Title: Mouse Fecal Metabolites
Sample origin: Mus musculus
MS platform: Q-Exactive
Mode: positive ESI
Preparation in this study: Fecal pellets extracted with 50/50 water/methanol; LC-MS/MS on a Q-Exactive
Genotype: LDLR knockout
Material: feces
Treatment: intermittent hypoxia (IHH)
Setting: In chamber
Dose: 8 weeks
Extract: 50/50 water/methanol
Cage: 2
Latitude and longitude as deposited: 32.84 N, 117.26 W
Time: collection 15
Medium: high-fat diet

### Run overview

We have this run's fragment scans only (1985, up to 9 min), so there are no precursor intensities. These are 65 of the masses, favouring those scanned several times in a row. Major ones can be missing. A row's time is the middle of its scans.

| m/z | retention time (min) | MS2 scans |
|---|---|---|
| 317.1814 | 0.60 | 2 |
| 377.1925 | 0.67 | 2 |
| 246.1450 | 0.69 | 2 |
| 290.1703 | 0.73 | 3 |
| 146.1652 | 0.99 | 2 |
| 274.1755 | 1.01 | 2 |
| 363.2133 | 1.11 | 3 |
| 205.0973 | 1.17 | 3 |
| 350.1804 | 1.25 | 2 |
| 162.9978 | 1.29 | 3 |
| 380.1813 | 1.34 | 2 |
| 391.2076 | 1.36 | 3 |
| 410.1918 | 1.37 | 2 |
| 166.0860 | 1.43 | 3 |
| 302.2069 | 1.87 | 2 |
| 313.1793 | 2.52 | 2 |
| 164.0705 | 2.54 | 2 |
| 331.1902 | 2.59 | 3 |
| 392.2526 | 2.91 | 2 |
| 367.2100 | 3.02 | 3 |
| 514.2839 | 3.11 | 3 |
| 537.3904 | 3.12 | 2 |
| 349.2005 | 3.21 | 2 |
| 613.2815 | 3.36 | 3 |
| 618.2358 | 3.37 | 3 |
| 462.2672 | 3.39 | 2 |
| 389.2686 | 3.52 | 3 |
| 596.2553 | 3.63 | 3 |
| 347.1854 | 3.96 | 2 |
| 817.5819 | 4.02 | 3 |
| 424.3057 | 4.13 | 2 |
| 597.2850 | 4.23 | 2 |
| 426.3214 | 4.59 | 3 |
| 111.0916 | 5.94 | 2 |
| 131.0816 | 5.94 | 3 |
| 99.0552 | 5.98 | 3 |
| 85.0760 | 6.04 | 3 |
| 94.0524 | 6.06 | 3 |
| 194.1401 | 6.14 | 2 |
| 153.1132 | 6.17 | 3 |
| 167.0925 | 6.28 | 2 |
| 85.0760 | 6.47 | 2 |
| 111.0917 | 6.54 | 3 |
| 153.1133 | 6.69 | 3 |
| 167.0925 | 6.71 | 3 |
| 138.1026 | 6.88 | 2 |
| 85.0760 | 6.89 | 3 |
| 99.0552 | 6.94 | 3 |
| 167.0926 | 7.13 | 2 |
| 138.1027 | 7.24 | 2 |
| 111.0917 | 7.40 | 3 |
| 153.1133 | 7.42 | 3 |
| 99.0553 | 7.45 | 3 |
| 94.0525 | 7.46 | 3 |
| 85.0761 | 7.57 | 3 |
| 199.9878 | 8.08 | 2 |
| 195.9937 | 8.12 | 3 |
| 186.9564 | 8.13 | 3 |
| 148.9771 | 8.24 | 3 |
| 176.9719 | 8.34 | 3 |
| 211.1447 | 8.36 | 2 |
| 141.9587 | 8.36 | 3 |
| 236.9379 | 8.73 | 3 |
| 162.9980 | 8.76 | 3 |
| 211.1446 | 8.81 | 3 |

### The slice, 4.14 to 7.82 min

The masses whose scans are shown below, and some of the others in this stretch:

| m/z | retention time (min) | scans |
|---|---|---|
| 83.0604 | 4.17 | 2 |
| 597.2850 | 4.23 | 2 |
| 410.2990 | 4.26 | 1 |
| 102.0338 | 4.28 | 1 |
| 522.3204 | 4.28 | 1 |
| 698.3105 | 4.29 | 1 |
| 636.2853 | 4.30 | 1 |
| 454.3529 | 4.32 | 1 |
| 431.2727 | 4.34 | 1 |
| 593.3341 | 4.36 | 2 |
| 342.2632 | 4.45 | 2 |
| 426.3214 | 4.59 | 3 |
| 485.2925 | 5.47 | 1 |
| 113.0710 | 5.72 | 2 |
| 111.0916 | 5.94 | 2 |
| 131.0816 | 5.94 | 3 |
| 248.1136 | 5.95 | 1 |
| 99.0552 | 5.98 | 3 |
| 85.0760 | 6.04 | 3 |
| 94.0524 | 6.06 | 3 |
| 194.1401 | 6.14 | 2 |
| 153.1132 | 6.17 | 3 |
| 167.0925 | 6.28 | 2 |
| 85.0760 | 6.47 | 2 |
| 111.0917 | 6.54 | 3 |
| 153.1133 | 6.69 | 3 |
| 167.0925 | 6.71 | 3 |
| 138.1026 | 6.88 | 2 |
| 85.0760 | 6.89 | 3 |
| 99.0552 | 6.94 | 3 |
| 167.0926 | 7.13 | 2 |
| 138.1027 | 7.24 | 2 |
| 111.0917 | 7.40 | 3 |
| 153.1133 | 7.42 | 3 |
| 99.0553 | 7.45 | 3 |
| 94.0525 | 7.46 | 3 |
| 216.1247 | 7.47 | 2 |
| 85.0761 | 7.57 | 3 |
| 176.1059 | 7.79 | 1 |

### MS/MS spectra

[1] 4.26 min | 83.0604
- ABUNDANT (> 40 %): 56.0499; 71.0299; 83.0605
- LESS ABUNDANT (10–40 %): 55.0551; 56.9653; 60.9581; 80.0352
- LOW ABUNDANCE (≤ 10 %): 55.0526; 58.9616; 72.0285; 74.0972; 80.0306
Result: The ion is C4H7N2+. A better scan would help confirm this.

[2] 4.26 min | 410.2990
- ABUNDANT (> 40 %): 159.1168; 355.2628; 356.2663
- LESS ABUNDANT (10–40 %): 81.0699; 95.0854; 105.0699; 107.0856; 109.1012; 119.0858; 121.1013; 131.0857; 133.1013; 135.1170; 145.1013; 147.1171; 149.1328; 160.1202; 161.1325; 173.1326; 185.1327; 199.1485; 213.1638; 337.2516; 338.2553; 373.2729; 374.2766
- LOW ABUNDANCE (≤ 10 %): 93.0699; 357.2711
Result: Likely Muricholic acid, CC(CCC(=O)O)C1CCC2C3C(O)C(O)C4CC(O)CCC4(C)C3CCC12C or a close isomer (C24H40O5, [M+H]+). (p = 0.86) Likely class: Steroids and steroid derivatives. What was isolated is the M+1 isotope of that ion.

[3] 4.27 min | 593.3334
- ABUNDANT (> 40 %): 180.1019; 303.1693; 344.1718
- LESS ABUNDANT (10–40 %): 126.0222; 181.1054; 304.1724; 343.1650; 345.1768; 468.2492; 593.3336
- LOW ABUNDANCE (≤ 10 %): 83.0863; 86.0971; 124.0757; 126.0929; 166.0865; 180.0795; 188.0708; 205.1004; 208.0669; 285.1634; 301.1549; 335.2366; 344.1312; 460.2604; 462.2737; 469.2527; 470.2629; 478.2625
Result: [M+H]+ of C33H44N4O6; best candidate, uncertain: Urobilinogen, CCC1=C(C)C(Cc2[nH]c(Cc3[nH]c(CC4NC(=O)C(C)=C4CC)c(C)c3CCC(=O)O)c(CCC(=O)O)c2C)NC1=O. (p = 0.61). Likely class: Tetrapyrroles and derivatives.
Candidates for C33H44N4O6 [M+H]+, with the chance of each:
  0.61 Urobilinogen, CCC1=C(C)C(Cc2[nH]c(Cc3[nH]c(CC4NC(=O)C(C)=C4CC)c(C)c3CCC(=O)O)c(CCC(=O)O)c2C)NC1=O
  0.06 CCC1=C(C)C(Cc2[nH]c(Cc3[nH]c(CC4NC(=O)C(CC)=C4C)c(C)c3CCC(=O)O)c(CCC(=O)O)c2C)NC1=O
  0.33 other
Assigned peaks:
  593.3336: precursor
  470.2629: C26H36N3O5+
  468.2492: C26H34N3O5+
  462.2737: C28H36N3O3+
  460.2604: C28H34N3O3+
  344.1718: C19H24N2O4+•
  343.1650: C19H23N2O4+
  335.2366: C24H31O+
  303.1693: C17H23N2O3+
  301.1549: C17H21N2O3+
  285.1634: C22H21+
  205.1004: C16H13+
  188.0708: C11H10NO2+
  180.1019: C10H14NO2+
  166.0865: C9H12NO2+
  124.0757: C7H10NO+
  86.0971: C5H12N+

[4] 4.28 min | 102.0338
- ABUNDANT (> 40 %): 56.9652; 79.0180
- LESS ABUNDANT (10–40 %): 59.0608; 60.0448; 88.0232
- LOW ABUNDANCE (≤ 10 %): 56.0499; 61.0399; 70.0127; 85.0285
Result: No confident formula. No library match.

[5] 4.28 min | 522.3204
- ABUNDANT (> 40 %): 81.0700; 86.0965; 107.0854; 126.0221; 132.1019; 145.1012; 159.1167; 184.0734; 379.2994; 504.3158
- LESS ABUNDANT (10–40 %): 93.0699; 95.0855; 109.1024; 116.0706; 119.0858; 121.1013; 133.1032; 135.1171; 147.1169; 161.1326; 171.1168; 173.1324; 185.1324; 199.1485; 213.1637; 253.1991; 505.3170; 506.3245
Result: Low-mass fragments fit 173.1324 C13H17+, 171.1168 C13H15+, 161.1326 C12H17+, 159.1167 C12H15+, 147.1169 C11H15+, 145.1012 C11H13+, 135.1171 C10H15+, 121.1013 C9H13+, 119.0858 C9H11+, 116.0706 C5H10NO2+, 107.0854 C8H11+, 95.0855 C7H11+, 93.0699 C7H9+, 86.0965 C5H12N+, 81.0700 C6H9+. No confident formula. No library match.

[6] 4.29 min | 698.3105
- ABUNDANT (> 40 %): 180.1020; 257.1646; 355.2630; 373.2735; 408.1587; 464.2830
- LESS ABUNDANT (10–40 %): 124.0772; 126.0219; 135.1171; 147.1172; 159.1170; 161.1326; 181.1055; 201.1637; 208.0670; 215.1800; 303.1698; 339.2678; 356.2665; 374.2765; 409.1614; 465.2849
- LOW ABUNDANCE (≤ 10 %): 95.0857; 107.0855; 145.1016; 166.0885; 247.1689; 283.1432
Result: Low-mass fragments fit 161.1326 C12H17+, 159.1170 C12H15+, 147.1172 C11H15+, 145.1016 C11H13+, 135.1171 C10H15+, 107.0855 C8H11+, 95.0857 C7H11+. No confident formula. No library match.

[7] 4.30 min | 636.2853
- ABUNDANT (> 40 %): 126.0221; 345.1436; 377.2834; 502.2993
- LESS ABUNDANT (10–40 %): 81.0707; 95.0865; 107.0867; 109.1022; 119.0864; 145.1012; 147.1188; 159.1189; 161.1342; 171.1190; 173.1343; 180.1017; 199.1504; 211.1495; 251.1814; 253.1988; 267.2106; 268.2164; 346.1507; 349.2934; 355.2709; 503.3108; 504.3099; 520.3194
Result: Ion formula probably C29H50NO10S2+. A better scan would help confirm this. (p = 0.66).
Assigned peaks:
  377.2834: C27H37O+
  267.2106: C20H27+
  253.1988: C16H29S+
  251.1814: C16H27S+
  211.1495: C16H19+
  199.1504: C12H23S+
  180.1017: C10H14NO2+
  145.1012: C11H13+
  126.0221: C2H8NO3S+
  119.0864: C9H11+
  109.1022: C8H13+
  107.0867: C8H11+
  95.0865: C7H11+
  81.0707: C6H9+

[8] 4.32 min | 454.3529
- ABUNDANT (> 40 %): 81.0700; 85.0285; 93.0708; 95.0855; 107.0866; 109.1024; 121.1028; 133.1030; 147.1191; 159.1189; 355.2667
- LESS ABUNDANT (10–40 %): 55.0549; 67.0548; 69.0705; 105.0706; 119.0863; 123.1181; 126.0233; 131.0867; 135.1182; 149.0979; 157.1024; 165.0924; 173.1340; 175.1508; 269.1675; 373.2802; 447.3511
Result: Low-mass fragments fit 157.1024 C12H13+, 131.0867 C10H11+, 119.0863 C9H11+, 107.0866 C8H11+, 105.0706 C8H9+, 95.0855 C7H11+, 93.0708 C7H9+, 85.0285 C4H5O2+, 81.0700 C6H9+, 69.0705 C5H9+, 67.0548 C5H7+, 55.0549 C4H7+. No confident formula. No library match.

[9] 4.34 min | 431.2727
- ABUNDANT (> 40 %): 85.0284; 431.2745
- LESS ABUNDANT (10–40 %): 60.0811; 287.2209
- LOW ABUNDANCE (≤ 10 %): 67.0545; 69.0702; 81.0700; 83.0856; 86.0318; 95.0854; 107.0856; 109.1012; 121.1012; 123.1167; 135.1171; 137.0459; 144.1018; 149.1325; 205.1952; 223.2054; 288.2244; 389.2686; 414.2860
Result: Low-mass fragments fit 135.1171 C10H15+, 121.1012 C9H13+, 109.1012 C8H13+, 95.0854 C7H11+, 85.0284 C4H5O2+, 81.0700 C6H9+, 60.0811 C3H10N+. Possible markers: 85.0284 (the acylcarnitine marker). No confident formula. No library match.

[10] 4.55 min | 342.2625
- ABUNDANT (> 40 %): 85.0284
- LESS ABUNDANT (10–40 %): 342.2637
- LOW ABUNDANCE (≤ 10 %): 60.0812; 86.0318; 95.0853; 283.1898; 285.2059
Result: CAR 12:1, C19H35NO4, [M+H]+; acylcarnitine by its class-specific fragments. Double-bond position and branching are not determined.
Assigned peaks:
  342.2637: precursor
  285.2059: C16H29O4+ loss of C3H7N
  85.0284: C4H5O2+
  60.0812: C3H10N+

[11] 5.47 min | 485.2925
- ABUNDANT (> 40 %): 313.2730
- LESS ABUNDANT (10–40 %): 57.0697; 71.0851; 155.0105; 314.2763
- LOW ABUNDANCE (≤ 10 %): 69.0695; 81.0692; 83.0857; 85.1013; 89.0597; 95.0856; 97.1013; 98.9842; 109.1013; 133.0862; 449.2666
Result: Low-mass fragments fit 109.1013 C8H13+, 95.0856 C7H11+, 89.0597 C4H9O2+, 85.1013 C6H13+, 83.0857 C6H11+, 71.0851 C5H11+, 57.0697 C4H9+. No confident formula. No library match.

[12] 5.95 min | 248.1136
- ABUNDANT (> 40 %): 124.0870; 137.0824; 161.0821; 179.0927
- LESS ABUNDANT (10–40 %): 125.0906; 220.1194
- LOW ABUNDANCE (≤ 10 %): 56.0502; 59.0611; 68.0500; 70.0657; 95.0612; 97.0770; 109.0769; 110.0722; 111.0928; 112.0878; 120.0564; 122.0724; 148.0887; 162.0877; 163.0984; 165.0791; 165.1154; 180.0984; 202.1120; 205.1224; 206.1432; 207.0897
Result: Ion formula probably C11H14N5O2+. (p = 0.61).
Assigned peaks:
  220.1194: C10H14N5O+ loss of CO
  179.0927: C8H11N4O+ loss of C3H3NO
  163.0984: C8H11N4+ loss of C3H3NO2
  161.0821: C8H9N4+ loss of C3H5NO2
  137.0824: C6H9N4+
  124.0870: C6H10N3+
  120.0564: C6H6N3+
  112.0878: C5H10N3+
  111.0928: C6H11N2+
  110.0722: C5H8N3+
  109.0769: C6H9N2+
  97.0770: C5H9N2+
  95.0612: C5H7N2+
  70.0657: C4H8N+
  68.0500: C4H6N+
  59.0611: C2H7N2+
  56.0502: C3H6N+

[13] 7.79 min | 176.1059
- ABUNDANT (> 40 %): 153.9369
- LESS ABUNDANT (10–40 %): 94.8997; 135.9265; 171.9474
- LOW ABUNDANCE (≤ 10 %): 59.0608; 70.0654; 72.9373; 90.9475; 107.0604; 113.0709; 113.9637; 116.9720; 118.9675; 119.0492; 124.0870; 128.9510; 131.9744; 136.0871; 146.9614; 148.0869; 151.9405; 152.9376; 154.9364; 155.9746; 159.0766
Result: Ion formula probably C11H14NO+. A better scan would help confirm this. Some main peaks are unassigned, so the spectrum may be mixed.

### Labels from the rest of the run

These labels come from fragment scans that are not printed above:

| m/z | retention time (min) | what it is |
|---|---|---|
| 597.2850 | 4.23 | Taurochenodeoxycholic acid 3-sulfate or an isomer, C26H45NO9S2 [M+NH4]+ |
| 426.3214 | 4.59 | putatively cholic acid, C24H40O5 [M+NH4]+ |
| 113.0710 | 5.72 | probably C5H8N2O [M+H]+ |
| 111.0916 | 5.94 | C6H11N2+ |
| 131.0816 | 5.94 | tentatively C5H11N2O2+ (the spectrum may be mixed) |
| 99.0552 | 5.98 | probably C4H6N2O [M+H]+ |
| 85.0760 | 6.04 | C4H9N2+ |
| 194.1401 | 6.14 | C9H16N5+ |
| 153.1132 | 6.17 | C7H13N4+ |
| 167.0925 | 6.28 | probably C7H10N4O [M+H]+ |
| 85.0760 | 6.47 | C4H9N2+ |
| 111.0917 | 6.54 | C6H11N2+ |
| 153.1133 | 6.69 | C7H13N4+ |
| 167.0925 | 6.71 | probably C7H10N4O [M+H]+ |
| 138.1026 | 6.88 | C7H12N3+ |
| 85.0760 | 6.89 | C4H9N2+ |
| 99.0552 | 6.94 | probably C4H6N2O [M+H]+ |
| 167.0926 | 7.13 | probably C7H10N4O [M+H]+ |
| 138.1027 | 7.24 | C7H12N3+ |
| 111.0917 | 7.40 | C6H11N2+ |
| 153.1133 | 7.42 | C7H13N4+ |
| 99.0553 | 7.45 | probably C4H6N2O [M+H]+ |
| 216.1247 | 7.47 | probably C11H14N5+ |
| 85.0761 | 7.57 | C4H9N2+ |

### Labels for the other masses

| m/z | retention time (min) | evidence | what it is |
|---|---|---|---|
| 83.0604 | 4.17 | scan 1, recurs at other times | probably C4H7N2+ (perhaps background, or a peak's tail) |
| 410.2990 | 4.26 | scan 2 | perhaps an isotope peak of C24H41O5+ |
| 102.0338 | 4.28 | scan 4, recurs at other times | unassigned (perhaps background, or a peak's tail) |
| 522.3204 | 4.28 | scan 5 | unassigned |
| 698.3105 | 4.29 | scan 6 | unassigned |
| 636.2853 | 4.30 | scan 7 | tentatively C29H50NO10S2+ |
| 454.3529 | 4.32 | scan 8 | unassigned |
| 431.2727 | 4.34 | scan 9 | unassigned |
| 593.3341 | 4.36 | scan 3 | tentatively Urobilinogen, C33H44N4O6 [M+H]+ |
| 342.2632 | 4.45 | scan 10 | CAR 12:1, C19H35NO4 [M+H]+ |
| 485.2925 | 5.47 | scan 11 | unassigned |
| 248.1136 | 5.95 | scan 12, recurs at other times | tentatively C11H14N5O2+ (perhaps background, or a peak's tail) |
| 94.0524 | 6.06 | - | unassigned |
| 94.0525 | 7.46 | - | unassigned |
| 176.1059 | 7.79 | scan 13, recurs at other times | tentatively C11H14NO+ (the spectrum may be mixed) (perhaps background, or a peak's tail) |